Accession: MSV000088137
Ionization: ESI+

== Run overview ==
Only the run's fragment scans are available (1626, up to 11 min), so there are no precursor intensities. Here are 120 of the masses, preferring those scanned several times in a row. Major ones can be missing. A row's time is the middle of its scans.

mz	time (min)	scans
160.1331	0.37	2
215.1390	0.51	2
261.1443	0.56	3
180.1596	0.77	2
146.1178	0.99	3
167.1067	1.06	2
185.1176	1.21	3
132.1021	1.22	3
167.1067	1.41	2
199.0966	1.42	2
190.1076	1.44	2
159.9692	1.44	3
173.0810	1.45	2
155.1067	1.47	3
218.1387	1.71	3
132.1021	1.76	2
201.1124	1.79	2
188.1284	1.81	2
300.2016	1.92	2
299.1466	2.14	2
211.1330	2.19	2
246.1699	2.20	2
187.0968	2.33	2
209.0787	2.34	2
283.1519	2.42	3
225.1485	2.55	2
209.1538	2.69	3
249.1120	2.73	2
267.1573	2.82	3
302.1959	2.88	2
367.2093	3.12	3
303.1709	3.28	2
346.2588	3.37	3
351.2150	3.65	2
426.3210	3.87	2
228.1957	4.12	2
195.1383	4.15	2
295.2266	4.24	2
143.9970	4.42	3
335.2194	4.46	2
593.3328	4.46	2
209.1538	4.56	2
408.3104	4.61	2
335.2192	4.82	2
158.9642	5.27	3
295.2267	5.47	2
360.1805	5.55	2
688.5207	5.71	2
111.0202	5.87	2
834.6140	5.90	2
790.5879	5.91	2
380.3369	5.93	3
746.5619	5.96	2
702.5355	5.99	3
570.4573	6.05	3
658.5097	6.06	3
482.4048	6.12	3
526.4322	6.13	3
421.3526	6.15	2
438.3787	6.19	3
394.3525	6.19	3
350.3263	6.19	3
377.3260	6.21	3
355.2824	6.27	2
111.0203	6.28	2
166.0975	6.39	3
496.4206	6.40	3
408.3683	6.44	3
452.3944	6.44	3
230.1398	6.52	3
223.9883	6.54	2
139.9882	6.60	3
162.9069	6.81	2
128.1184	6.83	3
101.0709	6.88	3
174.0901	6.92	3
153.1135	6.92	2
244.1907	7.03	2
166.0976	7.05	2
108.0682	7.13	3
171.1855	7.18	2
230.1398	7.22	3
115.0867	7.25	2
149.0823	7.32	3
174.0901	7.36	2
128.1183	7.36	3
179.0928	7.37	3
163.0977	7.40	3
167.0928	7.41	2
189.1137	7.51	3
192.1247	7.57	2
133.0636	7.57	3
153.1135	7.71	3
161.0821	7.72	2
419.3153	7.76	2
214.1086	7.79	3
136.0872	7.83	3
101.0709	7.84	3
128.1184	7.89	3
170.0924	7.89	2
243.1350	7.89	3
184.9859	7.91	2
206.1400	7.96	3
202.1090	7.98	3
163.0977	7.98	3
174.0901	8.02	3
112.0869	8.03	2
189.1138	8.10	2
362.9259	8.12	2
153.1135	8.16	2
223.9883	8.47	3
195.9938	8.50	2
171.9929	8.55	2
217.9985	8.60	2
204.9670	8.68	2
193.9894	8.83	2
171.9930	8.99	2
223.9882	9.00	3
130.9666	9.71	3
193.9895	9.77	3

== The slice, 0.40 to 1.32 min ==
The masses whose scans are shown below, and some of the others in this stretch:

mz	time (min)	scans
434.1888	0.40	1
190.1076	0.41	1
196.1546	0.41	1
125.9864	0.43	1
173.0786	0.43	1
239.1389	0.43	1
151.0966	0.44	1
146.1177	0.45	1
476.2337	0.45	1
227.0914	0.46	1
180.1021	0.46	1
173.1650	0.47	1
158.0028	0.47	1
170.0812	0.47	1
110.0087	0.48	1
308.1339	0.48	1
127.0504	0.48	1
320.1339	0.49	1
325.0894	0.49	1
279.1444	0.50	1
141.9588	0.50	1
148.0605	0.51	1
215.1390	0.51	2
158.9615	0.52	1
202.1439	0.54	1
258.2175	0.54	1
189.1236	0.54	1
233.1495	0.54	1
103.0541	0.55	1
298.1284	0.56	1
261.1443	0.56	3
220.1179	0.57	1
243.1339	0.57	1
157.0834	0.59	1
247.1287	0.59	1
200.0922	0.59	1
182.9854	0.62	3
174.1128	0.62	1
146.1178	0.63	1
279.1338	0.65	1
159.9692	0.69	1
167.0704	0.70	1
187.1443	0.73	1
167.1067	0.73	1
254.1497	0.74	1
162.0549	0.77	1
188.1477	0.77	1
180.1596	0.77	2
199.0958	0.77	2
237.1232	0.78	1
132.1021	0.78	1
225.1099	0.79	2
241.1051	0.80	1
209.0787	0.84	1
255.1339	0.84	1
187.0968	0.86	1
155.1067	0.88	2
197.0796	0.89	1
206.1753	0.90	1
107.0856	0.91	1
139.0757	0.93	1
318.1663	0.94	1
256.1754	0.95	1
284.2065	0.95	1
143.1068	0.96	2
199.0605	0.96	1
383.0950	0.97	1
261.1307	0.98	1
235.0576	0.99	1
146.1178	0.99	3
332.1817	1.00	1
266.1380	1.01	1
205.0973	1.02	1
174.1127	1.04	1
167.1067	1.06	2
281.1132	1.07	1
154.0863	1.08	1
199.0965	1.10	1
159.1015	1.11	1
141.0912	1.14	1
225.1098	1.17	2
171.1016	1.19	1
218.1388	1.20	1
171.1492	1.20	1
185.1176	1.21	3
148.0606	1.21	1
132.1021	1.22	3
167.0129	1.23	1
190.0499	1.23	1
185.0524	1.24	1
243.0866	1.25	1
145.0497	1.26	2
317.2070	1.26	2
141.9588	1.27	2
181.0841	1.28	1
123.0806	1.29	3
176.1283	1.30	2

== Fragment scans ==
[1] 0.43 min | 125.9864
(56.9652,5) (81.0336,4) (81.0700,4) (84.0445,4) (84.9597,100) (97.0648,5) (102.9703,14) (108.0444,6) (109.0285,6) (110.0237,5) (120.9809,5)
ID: Reads as calcium adduct ion (CaC3H4NO2+).

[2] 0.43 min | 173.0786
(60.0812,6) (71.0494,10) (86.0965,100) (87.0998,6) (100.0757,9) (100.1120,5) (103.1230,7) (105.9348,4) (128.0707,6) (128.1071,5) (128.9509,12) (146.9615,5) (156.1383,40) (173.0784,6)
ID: Likely inorganic or metal-containing ion. This scan alone may not settle the call.

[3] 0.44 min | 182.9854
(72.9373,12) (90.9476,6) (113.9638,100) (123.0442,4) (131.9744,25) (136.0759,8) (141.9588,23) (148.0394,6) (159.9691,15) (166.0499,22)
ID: Likely inorganic or metal-containing ion.

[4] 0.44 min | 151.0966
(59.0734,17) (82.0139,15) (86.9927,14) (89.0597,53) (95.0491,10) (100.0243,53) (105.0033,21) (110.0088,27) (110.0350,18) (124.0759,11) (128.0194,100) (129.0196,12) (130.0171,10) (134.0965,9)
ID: The ion is C6H15O4+. Some main peaks are unassigned, so the spectrum may be mixed.

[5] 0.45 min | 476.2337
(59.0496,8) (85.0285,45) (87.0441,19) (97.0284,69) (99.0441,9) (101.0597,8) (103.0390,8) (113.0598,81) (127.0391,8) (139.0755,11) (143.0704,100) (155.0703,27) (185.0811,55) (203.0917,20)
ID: Likely formula C18H34O13 ([M+NH4]+, ion C18H38NO13+).
Annotated peaks:
203.0917 = C9H15O5+
185.0811 = C9H13O4+
155.0703 = C8H11O3+
143.0704 = C7H11O3+
139.0755 = C8H11O2+
127.0391 = C6H7O3+
113.0598 = C6H9O2+
103.0390 = C4H7O3+
101.0597 = C5H9O2+
99.0441 = C5H7O2+
97.0284 = C5H5O2+
87.0441 = C4H7O2+
85.0285 = C4H5O2+
59.0496 = C3H7O+

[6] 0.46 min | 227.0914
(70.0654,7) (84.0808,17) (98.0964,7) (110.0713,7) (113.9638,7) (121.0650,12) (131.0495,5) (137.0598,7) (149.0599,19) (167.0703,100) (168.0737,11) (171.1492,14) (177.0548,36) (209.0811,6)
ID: Mass differences fit C2H4O2 to 167.0703. By mass alone: 137.0598 C8H9O2+, 121.0650 C8H9O+, 110.0713 C5H8N3+, 84.0808 C5H10N+, 70.0654 C4H8N+. Possible markers: 84.0808 (lysine or pipecolate immonium).

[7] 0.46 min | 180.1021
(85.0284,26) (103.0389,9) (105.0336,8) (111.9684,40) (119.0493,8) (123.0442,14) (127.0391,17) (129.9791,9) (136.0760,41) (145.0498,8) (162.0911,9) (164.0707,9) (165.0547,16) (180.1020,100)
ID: Mass differences fit H2O to 162.0911. By mass alone: 162.0911 C10H12NO+, 136.0760 C8H10NO+, 123.0442 C7H7O2+, 85.0284 C4H5O2+. Possible markers: 136.0760 (tyrosine immonium).

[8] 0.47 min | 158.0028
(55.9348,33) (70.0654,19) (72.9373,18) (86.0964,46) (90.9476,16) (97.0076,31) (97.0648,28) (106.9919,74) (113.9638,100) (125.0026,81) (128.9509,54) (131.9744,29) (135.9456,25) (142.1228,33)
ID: Reads as iron adduct ion (FeC5H10O2+).

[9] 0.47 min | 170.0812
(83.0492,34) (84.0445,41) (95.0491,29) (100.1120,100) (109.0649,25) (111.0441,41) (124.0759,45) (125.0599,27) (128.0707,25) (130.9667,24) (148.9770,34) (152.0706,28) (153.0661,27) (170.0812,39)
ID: The ion is C8H12NO3+.
Annotated peaks:
170.0812 = precursor
152.0706 = C8H10NO2+ (H2O lost)
128.0707 = C6H10NO2+ (C2H2O lost)
125.0599 = C7H9O2+ (CH3NO lost)
124.0759 = C7H10NO+ (CH2O2 lost)
111.0441 = C6H7O2+ (C2H5NO lost)
109.0649 = C7H9O+ (CH3NO2 lost)
95.0491 = C6H7O+ (C2H5NO2 lost)
84.0445 = C4H6NO+ (C4H6O2 lost)
83.0492 = C5H7O+ (C3H5NO2 lost)

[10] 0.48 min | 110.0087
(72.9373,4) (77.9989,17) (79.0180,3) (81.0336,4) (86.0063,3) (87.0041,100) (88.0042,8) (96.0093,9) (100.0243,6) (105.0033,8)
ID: Reads as magnesium adduct ion (MgC3H4NO2+).

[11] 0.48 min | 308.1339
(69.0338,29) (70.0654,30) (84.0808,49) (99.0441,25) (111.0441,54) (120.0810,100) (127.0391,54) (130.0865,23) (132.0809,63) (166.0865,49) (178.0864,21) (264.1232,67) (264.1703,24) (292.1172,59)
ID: Ion formula probably C12H22NO8+.
Annotated peaks:
178.0864 = C10H12NO2+
166.0865 = C9H12NO2+
132.0809 = C9H10N+
130.0865 = C6H12NO2+ (C6H10O6 lost)
127.0391 = C6H7O3+ (C6H15NO5 lost)
120.0810 = C8H10N+
111.0441 = C6H7O2+ (C6H15NO6 lost)
99.0441 = C5H7O2+
84.0808 = C5H10N+
70.0654 = C4H8N+
69.0338 = C4H5O+
Chance of each structure for C12H18O8 [M+NH4]+:
Osmundalin, CC1OC(=O)C=CC1OC1OC(CO)C(O)C(O)C1O 14%
COCC1OC(OC(C)=O)C(OC(C)=O)C1OC(C)=O 5%
CC(=O)OC1OC(C)C(OC(C)=O)C(OC(C)=O)C1O 3%
none of these 78%

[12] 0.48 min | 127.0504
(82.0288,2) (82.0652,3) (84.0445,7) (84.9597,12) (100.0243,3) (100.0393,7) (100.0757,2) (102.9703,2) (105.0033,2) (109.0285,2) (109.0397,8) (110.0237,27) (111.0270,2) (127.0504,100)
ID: [M+H]+ of C5H6N2O2, probably Thymine, Cc1cnc(O)nc1O.
Annotated peaks:
127.0504 = precursor
110.0237 = C5H4NO2+ (NH3 lost)
109.0397 = C5H5N2O+ (H2O lost)
100.0393 = C4H6NO2+ (HCN lost)
84.0445 = C4H6NO+ (HNCO lost)
82.0288 = C4H4NO+ (CH3NO lost)
Chance of each structure for C5H6N2O2 [M+H]+:
Thymine, Cc1cnc(O)nc1O 86%
none of these 14%

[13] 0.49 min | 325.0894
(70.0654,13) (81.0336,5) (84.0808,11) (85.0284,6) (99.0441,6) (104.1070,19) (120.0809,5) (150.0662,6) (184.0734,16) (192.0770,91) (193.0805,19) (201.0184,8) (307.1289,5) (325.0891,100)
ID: By mass alone: 120.0809 C8H10N+, 104.1070 C5H14NO+, 99.0441 C5H7O2+, 85.0284 C4H5O2+, 84.0808 C5H10N+, 81.0336 C5H5O+, 70.0654 C4H8N+. Possible markers: 104.1070 (choline).

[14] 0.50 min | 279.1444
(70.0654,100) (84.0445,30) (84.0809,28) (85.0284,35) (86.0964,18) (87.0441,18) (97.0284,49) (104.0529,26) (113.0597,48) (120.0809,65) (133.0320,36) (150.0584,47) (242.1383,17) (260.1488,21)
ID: By mass alone: 120.0809 C8H10N+, 113.0597 C6H9O2+, 87.0441 C4H7O2+, 86.0964 C5H12N+, 85.0284 C4H5O2+, 84.0809 C5H10N+, 84.0445 C4H6NO+, 70.0654 C4H8N+. Possible markers: 120.0809 (phenylalanine immonium), 86.0964 (leucine or isoleucine immonium), 84.0809 (lysine or pipecolate immonium).

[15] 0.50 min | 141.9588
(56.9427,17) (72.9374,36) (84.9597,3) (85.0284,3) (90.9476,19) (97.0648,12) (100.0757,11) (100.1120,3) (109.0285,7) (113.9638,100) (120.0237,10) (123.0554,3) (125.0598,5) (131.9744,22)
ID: Likely inorganic or metal-containing ion.

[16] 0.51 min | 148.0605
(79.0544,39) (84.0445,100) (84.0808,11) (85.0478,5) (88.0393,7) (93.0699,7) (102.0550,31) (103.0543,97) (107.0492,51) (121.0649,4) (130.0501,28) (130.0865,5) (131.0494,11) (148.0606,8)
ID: [M+H]+ of C5H9NO4, probably glutamic acid, NC(CCC(=O)O)C(=O)O. Some main peaks are unassigned, so the spectrum may be mixed.

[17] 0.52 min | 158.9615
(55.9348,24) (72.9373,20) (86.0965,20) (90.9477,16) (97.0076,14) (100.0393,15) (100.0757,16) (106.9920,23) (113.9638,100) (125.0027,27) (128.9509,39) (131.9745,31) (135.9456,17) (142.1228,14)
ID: Likely salt cluster ion.

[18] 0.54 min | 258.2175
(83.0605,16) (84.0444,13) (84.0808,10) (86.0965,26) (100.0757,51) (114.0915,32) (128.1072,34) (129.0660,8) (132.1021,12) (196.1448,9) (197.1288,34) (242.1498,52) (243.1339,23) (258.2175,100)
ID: Likely formula C13H27N3O2 ([M+H]+, ion C13H28N3O2+).
Annotated peaks:
258.2175 = precursor
196.1448 = C10H18N3O+
132.1021 = C6H14NO2+ (C7H14N2 lost)
129.0660 = C5H9N2O2+ (C8H19N lost)
128.1072 = C7H14NO+ (C6H14N2O lost)
114.0915 = C6H12NO+ (C7H16N2O lost)
100.0757 = C5H10NO+ (C8H18N2O lost)
86.0965 = C5H12N+ (C8H16N2O2 lost)
84.0808 = C5H10N+ (C8H18N2O2 lost)
84.0444 = C4H6NO+ (C9H22N2O lost)
83.0605 = C4H7N2+ (C9H21NO2 lost)
Chance of each structure for C13H27N3O2 [M+H]+:
CCCC(=O)NCCCCNCCCNC(C)=O (in silico) 12%
CCCC(=O)NCCCNCCCCNC(C)=O (in silico) 5%
none of these 83%

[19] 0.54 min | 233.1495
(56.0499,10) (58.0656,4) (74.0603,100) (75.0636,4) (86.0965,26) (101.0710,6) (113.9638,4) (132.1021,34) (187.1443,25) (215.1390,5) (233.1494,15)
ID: Likely formula C10H20N2O4 ([M+H]+, ion C10H21N2O4+).
Annotated peaks:
233.1494 = precursor
215.1390 = C10H19N2O3+ (H2O lost)
187.1443 = C9H19N2O2+ (CH2O2 lost)
132.1021 = C6H14NO2+ (C4H7NO2 lost)
101.0710 = C4H9N2O+ (C6H12O3 lost)
86.0965 = C5H12N+ (C5H9NO4 lost)
74.0603 = C3H8NO+ (C7H13NO3 lost)
56.0499 = C3H6N+ (C7H15NO4 lost)

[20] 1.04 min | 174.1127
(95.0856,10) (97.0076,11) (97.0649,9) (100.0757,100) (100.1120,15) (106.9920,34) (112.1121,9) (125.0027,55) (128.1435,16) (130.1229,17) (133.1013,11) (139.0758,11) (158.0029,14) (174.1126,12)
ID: The ion is C8H16NO3+.
Annotated peaks:
174.1126 = precursor
139.0758 = C8H11O2+ (H2O + NH3 lost)
130.1229 = C7H16NO+ (CO2 lost)
112.1121 = C7H14N+ (CH2O3 lost)
100.1120 = C6H14N+ (C2H2O3 lost)
100.0757 = C5H10NO+ (C3H6O2 lost)
97.0649 = C6H9O+ (C2H7NO2 lost)
95.0856 = C7H11+ (CH5NO3 lost)

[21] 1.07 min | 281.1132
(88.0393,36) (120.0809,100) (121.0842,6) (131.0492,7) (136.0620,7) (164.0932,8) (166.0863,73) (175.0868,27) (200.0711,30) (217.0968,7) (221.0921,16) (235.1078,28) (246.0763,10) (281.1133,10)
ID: Asp-Phe, C13H16N2O5, [M+H]+, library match (level 2). SMILES NC(CC(=O)O)C(O)=NC(Cc1ccccc1)C(=O)O.
Annotated peaks:
281.1133 = precursor
246.0763 = C13H12NO4+ (H2O + NH3 lost)
235.1078 = C12H15N2O3+ (CH2O2 lost)
221.0921 = C11H13N2O3+ (piece *C(N)C(O)=NC(Cc1ccccc1)C(=O)O)
217.0968 = C12H13N2O2+ (CH2O2 + H2O lost)
200.0711 = C12H10NO2+
175.0868 = C10H11N2O+ (C3H6O4 lost)
166.0863 = C9H12NO2+ (C4H5NO3 lost)
131.0492 = C9H7O+ (C4H10N2O4 lost)
120.0809 = C8H10N+ phenylalanine immonium
88.0393 = C3H6NO2+ (C10H11NO3 lost)

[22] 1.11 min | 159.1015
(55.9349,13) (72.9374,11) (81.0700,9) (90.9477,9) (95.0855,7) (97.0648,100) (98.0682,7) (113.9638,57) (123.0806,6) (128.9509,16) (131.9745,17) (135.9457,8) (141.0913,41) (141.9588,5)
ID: Likely formula C8H14O3 ([M+H]+, ion C8H15O3+).
Annotated peaks:
141.0913 = C8H13O2+ (H2O lost)
123.0806 = C8H11O+ (2 H2O lost)
97.0648 = C6H9O+ (C2H6O2 lost)
95.0855 = C7H11+ (CH2O2 + H2O lost)
81.0700 = C6H9+ (C2H6O3 lost)

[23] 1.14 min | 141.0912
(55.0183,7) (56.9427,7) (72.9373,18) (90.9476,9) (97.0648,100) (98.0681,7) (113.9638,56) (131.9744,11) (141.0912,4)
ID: Elutes with scan 22, and the two masses fit one molecule, C8H14O3, as [M+H]+ there and [M+H-H2O]+ here. That would make the ion C8H13O2+.
Annotated peaks:
141.0912 = precursor
97.0648 = C6H9O+ (C2H4O lost)
55.0183 = C3H3O+ (C5H10O lost)
Chance of each structure for C8H12O2 [M+H]+:
ethenyl hex-2-enoate, C=COC(=O)C=CCCC 23%
6-ethenoxyhex-1-en-3-one, C=COCCCC(=O)C=C 7%
CCCC=CC(=O)CC=O (in silico) 5%
5-oxooct-6-enal, CC=CC(=O)CCCC=O 4%
ethenyl 4-methylpent-2-enoate, C=COC(=O)C=CC(C)C 4%
none of these 57%

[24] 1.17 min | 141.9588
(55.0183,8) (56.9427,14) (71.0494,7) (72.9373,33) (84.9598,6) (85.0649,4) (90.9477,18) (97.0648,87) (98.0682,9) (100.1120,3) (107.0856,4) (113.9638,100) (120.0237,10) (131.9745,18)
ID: Reads as iron adduct ion (FeC3H4NO2+).

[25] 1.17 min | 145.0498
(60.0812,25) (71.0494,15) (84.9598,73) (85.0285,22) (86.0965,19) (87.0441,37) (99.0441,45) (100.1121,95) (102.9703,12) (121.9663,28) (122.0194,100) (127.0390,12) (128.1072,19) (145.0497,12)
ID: Mass differences fit H2O to 127.0390, CH2O2 to 99.0441, C2H4O2 to 85.0285, C2H2O3 to 71.0494. By mass alone: 127.0390 C6H7O3+, 99.0441 C5H7O2+, 87.0441 C4H7O2+, 85.0285 C4H5O2+, 71.0494 C4H7O+. Possible markers: 85.0285 (the acylcarnitine marker).

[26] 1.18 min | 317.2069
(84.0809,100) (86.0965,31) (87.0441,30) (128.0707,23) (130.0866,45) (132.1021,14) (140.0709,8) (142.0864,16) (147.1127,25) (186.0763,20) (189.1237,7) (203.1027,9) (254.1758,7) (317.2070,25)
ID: Likely formula C15H28N2O5 ([M+H]+, ion C15H29N2O5+).
Annotated peaks:
317.2070 = precursor
254.1758 = C14H24NO3+ (CH5NO2 lost)
203.1027 = C8H15N2O4+ (C7H14O lost)
189.1237 = C8H17N2O3+ (C7H12O2 lost)
186.0763 = C8H12NO4+ (C7H17NO lost)
147.1127 = C6H15N2O2+ (C9H14O3 lost)
142.0864 = C7H12NO2+ (C8H17NO3 lost)
140.0709 = C7H10NO2+ (C8H19NO3 lost)
132.1021 = C6H14NO2+ (C9H15NO3 lost)
130.0866 = C6H12NO2+ (C9H17NO3 lost)
128.0707 = C6H10NO2+ (C9H19NO3 lost)
87.0441 = C4H7O2+
86.0965 = C5H12N+
84.0809 = C5H10N+
Chance of each structure for C15H28N2O5 [M+H]+:
9-[[(5S)-5-amino-5-carboxypentyl]amino]-9-oxononanoic acid, NC(CCCCNC(=O)CCCCCCCC(=O)O)C(=O)O 13%
9-[[(1S)-5-amino-1-carboxypentyl]amino]-9-oxononanoic acid, NCCCCC(NC(=O)CCCCCCCC(=O)O)C(=O)O (in silico) 4%
none of these 83%

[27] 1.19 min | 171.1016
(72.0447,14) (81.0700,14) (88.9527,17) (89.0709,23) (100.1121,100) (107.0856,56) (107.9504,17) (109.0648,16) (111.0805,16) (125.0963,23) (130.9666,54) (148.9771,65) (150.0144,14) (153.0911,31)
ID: Likely formula C9H14O3 ([M+H]+, ion C9H15O3+). Some main peaks are unassigned, so the spectrum may be mixed.

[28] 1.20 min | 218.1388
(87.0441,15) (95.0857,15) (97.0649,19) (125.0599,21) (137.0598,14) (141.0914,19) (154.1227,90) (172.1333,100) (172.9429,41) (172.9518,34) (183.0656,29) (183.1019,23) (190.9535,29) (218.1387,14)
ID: The ion is C10H20NO4+.
Annotated peaks:
218.1387 = precursor
183.1019 = C10H15O3+ (H2O + NH3 lost)
172.1333 = C9H18NO2+ (CH2O2 lost)
154.1227 = C9H16NO+ (CH2O2 + H2O lost)
141.0914 = C8H13O2+ (C2H7NO2 lost)
137.0598 = C8H9O2+
125.0599 = C7H9O2+
97.0649 = C6H9O+ (C4H11NO3 lost)
95.0857 = C7H11+ (C3H9NO4 lost)
87.0441 = C4H7O2+ (C6H13NO2 lost)

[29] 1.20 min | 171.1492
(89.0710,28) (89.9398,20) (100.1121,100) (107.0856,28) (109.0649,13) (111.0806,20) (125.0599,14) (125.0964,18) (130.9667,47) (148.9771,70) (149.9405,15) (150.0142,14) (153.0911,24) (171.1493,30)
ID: Ion formula probably C9H19N2O+. Some main peaks are unassigned, so the spectrum may be mixed.

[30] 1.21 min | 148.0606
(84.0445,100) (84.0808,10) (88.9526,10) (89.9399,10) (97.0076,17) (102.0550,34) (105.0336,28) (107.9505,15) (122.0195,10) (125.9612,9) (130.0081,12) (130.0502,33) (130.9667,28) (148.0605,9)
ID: glutamic acid, NC(CCC(=O)O)C(=O)O; C5H9NO4, [M+H]+. No standard was run.
Annotated peaks:
148.0605 = precursor
130.0502 = C5H8NO3+ (H2O lost)
102.0550 = C4H8NO2+ (CH2O2 lost)
84.0445 = C4H6NO+ (CH2O2 + H2O lost)
Chance of each structure for C5H9NO4 [M+H]+:
glutamic acid, NC(CCC(=O)O)C(=O)O 92%
none of these 8%

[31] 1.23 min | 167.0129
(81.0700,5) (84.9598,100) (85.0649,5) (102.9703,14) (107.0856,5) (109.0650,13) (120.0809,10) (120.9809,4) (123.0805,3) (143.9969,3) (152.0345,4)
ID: Reads as calcium adduct ion (CaC5H7N2O2+).

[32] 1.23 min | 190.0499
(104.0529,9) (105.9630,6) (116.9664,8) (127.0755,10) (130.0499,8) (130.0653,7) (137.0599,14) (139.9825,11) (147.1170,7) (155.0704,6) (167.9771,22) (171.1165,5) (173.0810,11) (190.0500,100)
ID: The ion is C10H8NO3+. This scan alone may not settle the call.

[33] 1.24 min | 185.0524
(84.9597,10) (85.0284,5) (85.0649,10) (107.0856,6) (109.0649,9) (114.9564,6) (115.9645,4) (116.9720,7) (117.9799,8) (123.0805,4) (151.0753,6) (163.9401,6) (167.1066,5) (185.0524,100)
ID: By mass alone: 123.0805 C8H11O+, 109.0649 C7H9O+, 107.0856 C8H11+, 85.0284 C4H5O2+.

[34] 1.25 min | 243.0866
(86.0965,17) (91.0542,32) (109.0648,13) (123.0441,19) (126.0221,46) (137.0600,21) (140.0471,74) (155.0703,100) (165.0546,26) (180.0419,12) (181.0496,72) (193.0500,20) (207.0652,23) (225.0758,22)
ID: Formula C11H14O6 ([M+H]+), rings plus double bonds: 5. No structure assigned.
Annotated peaks:
225.0758 = C11H13O5+ (H2O lost)
207.0652 = C11H11O4+ (2 H2O lost)
193.0500 = C10H9O4+
181.0496 = C9H9O4+ (C2H6O2 lost)
180.0419 = C9H8O4+•
165.0546 = C9H9O3+ (C2H6O3 lost)
155.0703 = C8H11O3+ (C3H4O3 lost)
140.0471 = C7H8O3+•
137.0600 = C8H9O2+ (C3H6O4 lost)
123.0441 = C7H7O2+ (C4H8O4 lost)
109.0648 = C7H9O+ (C4H6O5 lost)
91.0542 = C7H7+ (C4H8O6 lost)

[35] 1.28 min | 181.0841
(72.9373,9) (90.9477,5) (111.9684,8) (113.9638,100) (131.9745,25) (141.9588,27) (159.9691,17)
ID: Likely inorganic or metal-containing ion.

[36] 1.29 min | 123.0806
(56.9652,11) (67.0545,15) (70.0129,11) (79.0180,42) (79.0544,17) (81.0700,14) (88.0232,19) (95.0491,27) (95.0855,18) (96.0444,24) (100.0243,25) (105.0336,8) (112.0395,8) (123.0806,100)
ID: Likely formula C8H10O ([M+H]+, ion C8H11O+).

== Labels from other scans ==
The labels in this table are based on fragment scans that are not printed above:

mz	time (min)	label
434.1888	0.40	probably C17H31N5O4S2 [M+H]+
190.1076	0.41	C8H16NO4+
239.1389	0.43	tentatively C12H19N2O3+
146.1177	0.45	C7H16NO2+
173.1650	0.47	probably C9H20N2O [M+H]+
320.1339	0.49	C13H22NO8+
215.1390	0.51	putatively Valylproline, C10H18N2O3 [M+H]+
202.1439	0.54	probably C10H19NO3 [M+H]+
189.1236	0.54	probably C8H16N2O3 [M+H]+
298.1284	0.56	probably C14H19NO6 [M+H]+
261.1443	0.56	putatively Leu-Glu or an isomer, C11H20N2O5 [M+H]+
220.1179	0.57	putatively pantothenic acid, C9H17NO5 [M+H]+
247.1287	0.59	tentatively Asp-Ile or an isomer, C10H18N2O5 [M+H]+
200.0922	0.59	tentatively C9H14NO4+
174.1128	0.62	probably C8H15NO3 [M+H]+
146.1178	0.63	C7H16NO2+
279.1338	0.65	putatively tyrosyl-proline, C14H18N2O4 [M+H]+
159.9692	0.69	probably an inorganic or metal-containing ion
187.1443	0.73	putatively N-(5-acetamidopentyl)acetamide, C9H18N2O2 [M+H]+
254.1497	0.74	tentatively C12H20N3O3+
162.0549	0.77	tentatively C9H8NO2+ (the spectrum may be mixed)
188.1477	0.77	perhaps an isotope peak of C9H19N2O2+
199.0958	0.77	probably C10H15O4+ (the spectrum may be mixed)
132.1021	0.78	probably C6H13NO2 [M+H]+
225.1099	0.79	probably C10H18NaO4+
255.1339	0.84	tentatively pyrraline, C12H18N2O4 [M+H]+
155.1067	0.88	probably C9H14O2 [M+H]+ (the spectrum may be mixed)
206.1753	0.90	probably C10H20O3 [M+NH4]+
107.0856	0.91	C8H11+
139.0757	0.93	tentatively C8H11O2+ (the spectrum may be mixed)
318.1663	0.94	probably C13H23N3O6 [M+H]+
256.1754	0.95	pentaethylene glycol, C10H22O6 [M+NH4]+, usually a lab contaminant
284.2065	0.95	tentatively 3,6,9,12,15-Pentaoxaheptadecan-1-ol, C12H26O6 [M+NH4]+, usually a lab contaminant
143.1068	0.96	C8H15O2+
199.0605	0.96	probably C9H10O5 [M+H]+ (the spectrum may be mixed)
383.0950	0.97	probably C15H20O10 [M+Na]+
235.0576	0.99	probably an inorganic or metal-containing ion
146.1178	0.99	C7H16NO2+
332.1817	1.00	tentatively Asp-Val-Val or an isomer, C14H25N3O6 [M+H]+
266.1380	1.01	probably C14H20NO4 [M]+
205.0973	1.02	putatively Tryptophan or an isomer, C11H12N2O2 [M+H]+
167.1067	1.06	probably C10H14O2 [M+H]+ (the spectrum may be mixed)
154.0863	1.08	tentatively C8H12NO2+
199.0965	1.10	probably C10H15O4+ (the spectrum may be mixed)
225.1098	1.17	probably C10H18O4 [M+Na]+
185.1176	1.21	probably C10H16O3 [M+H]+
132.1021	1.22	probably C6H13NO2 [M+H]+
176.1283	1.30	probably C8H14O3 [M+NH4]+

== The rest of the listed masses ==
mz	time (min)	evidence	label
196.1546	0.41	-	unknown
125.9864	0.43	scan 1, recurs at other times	probably a calcium adduct ion (perhaps background, or a peak's tail)
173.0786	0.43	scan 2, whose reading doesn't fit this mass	unknown
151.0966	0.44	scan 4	probably C6H15O4+ (the spectrum may be mixed)
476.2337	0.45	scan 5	probably C18H34O13 [M+NH4]+
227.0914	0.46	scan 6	unknown
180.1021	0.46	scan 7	unknown
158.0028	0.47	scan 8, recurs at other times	probably an iron adduct ion (perhaps background, or a peak's tail)
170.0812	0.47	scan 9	C8H12NO3+
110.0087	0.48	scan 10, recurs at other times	probably a magnesium adduct ion (perhaps background, or a peak's tail)
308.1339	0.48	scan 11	tentatively C12H22NO8+
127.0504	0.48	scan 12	likely Thymine, C5H6N2O2 [M+H]+
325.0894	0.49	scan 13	unknown
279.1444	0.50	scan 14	unknown
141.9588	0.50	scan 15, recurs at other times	probably an inorganic or metal-containing ion (perhaps background, or a peak's tail)
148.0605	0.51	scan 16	likely glutamic acid, C5H9NO4 [M+H]+ (the spectrum may be mixed)
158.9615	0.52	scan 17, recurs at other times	probably a salt cluster ion (perhaps background, or a peak's tail)
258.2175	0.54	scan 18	probably C13H27N3O2 [M+H]+
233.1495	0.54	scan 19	probably C10H20N2O4 [M+H]+
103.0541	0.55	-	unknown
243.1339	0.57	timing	probably [M+H-H2O]+ of the molecule that gives 261.1443 (putatively Leu-Glu or an isomer)
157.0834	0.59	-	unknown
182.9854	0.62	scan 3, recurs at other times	probably an inorganic or metal-containing ion (perhaps background, or a peak's tail)
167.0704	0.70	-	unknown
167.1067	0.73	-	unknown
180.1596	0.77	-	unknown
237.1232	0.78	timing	probably [M+H-H2O]+ of the molecule that gives 255.1339 (tentatively pyrraline)
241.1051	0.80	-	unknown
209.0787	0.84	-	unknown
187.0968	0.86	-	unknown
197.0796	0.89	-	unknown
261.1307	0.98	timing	probably [M+Na]+ of the molecule that gives 256.1754 (pentaethylene glycol), usually a lab contaminant
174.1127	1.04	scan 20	C8H16NO3+
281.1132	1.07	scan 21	putatively Asp-Phe, C13H16N2O5 [M+H]+
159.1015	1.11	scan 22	probably C8H14O3 [M+H]+
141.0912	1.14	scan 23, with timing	probably [M+H-H2O]+ of the molecule that gives 159.1015 (C8H14O3)
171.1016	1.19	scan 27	probably C9H14O3 [M+H]+ (the spectrum may be mixed)
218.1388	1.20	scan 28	C10H20NO4+
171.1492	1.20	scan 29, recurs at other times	tentatively C9H19N2O+ (the spectrum may be mixed) (perhaps background, or a peak's tail)
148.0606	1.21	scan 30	glutamic acid, C5H9NO4 [M+H]+
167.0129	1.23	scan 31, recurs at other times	probably a calcium adduct ion (perhaps background, or a peak's tail)
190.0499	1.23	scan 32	probably C10H8NO3+
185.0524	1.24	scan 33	unknown
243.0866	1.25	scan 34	probably C11H14O6 [M+H]+
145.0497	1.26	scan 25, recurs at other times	unknown (perhaps background, or a peak's tail)
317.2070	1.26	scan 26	probably C15H28N2O5 [M+H]+
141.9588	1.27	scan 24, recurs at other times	probably an iron adduct ion (perhaps background, or a peak's tail)
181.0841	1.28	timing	probably [M+Na]+ of the molecule that gives 176.1283 (C8H14O3)
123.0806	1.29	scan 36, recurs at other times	probably C8H10O [M+H]+ (perhaps background, or a peak's tail)

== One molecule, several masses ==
- At 0.56 min, 2 masses probably come from one molecule, putatively Leu-Glu or an isomer (C11H20N2O5): 261.1443 [M+H]+ and 243.1339 [M+H-H2O]+.
- At 0.84 min, 2 masses probably come from one molecule, tentatively pyrraline (C12H18N2O4): 255.1339 [M+H]+ and 237.1232 [M+H-H2O]+.
- At 0.95 min, 2 masses probably come from one molecule, pentaethylene glycol (C10H22O6), usually a lab contaminant: 256.1754 [M+NH4]+ and 261.1307 [M+Na]+.
- At 1.11 min, 2 masses probably come from one molecule, C8H14O3: 159.1015 [M+H]+ and 141.0912 [M+H-H2O]+.
- At 1.30 min, 2 masses probably come from one molecule, C8H14O3: 176.1283 [M+NH4]+ and 181.0841 [M+Na]+.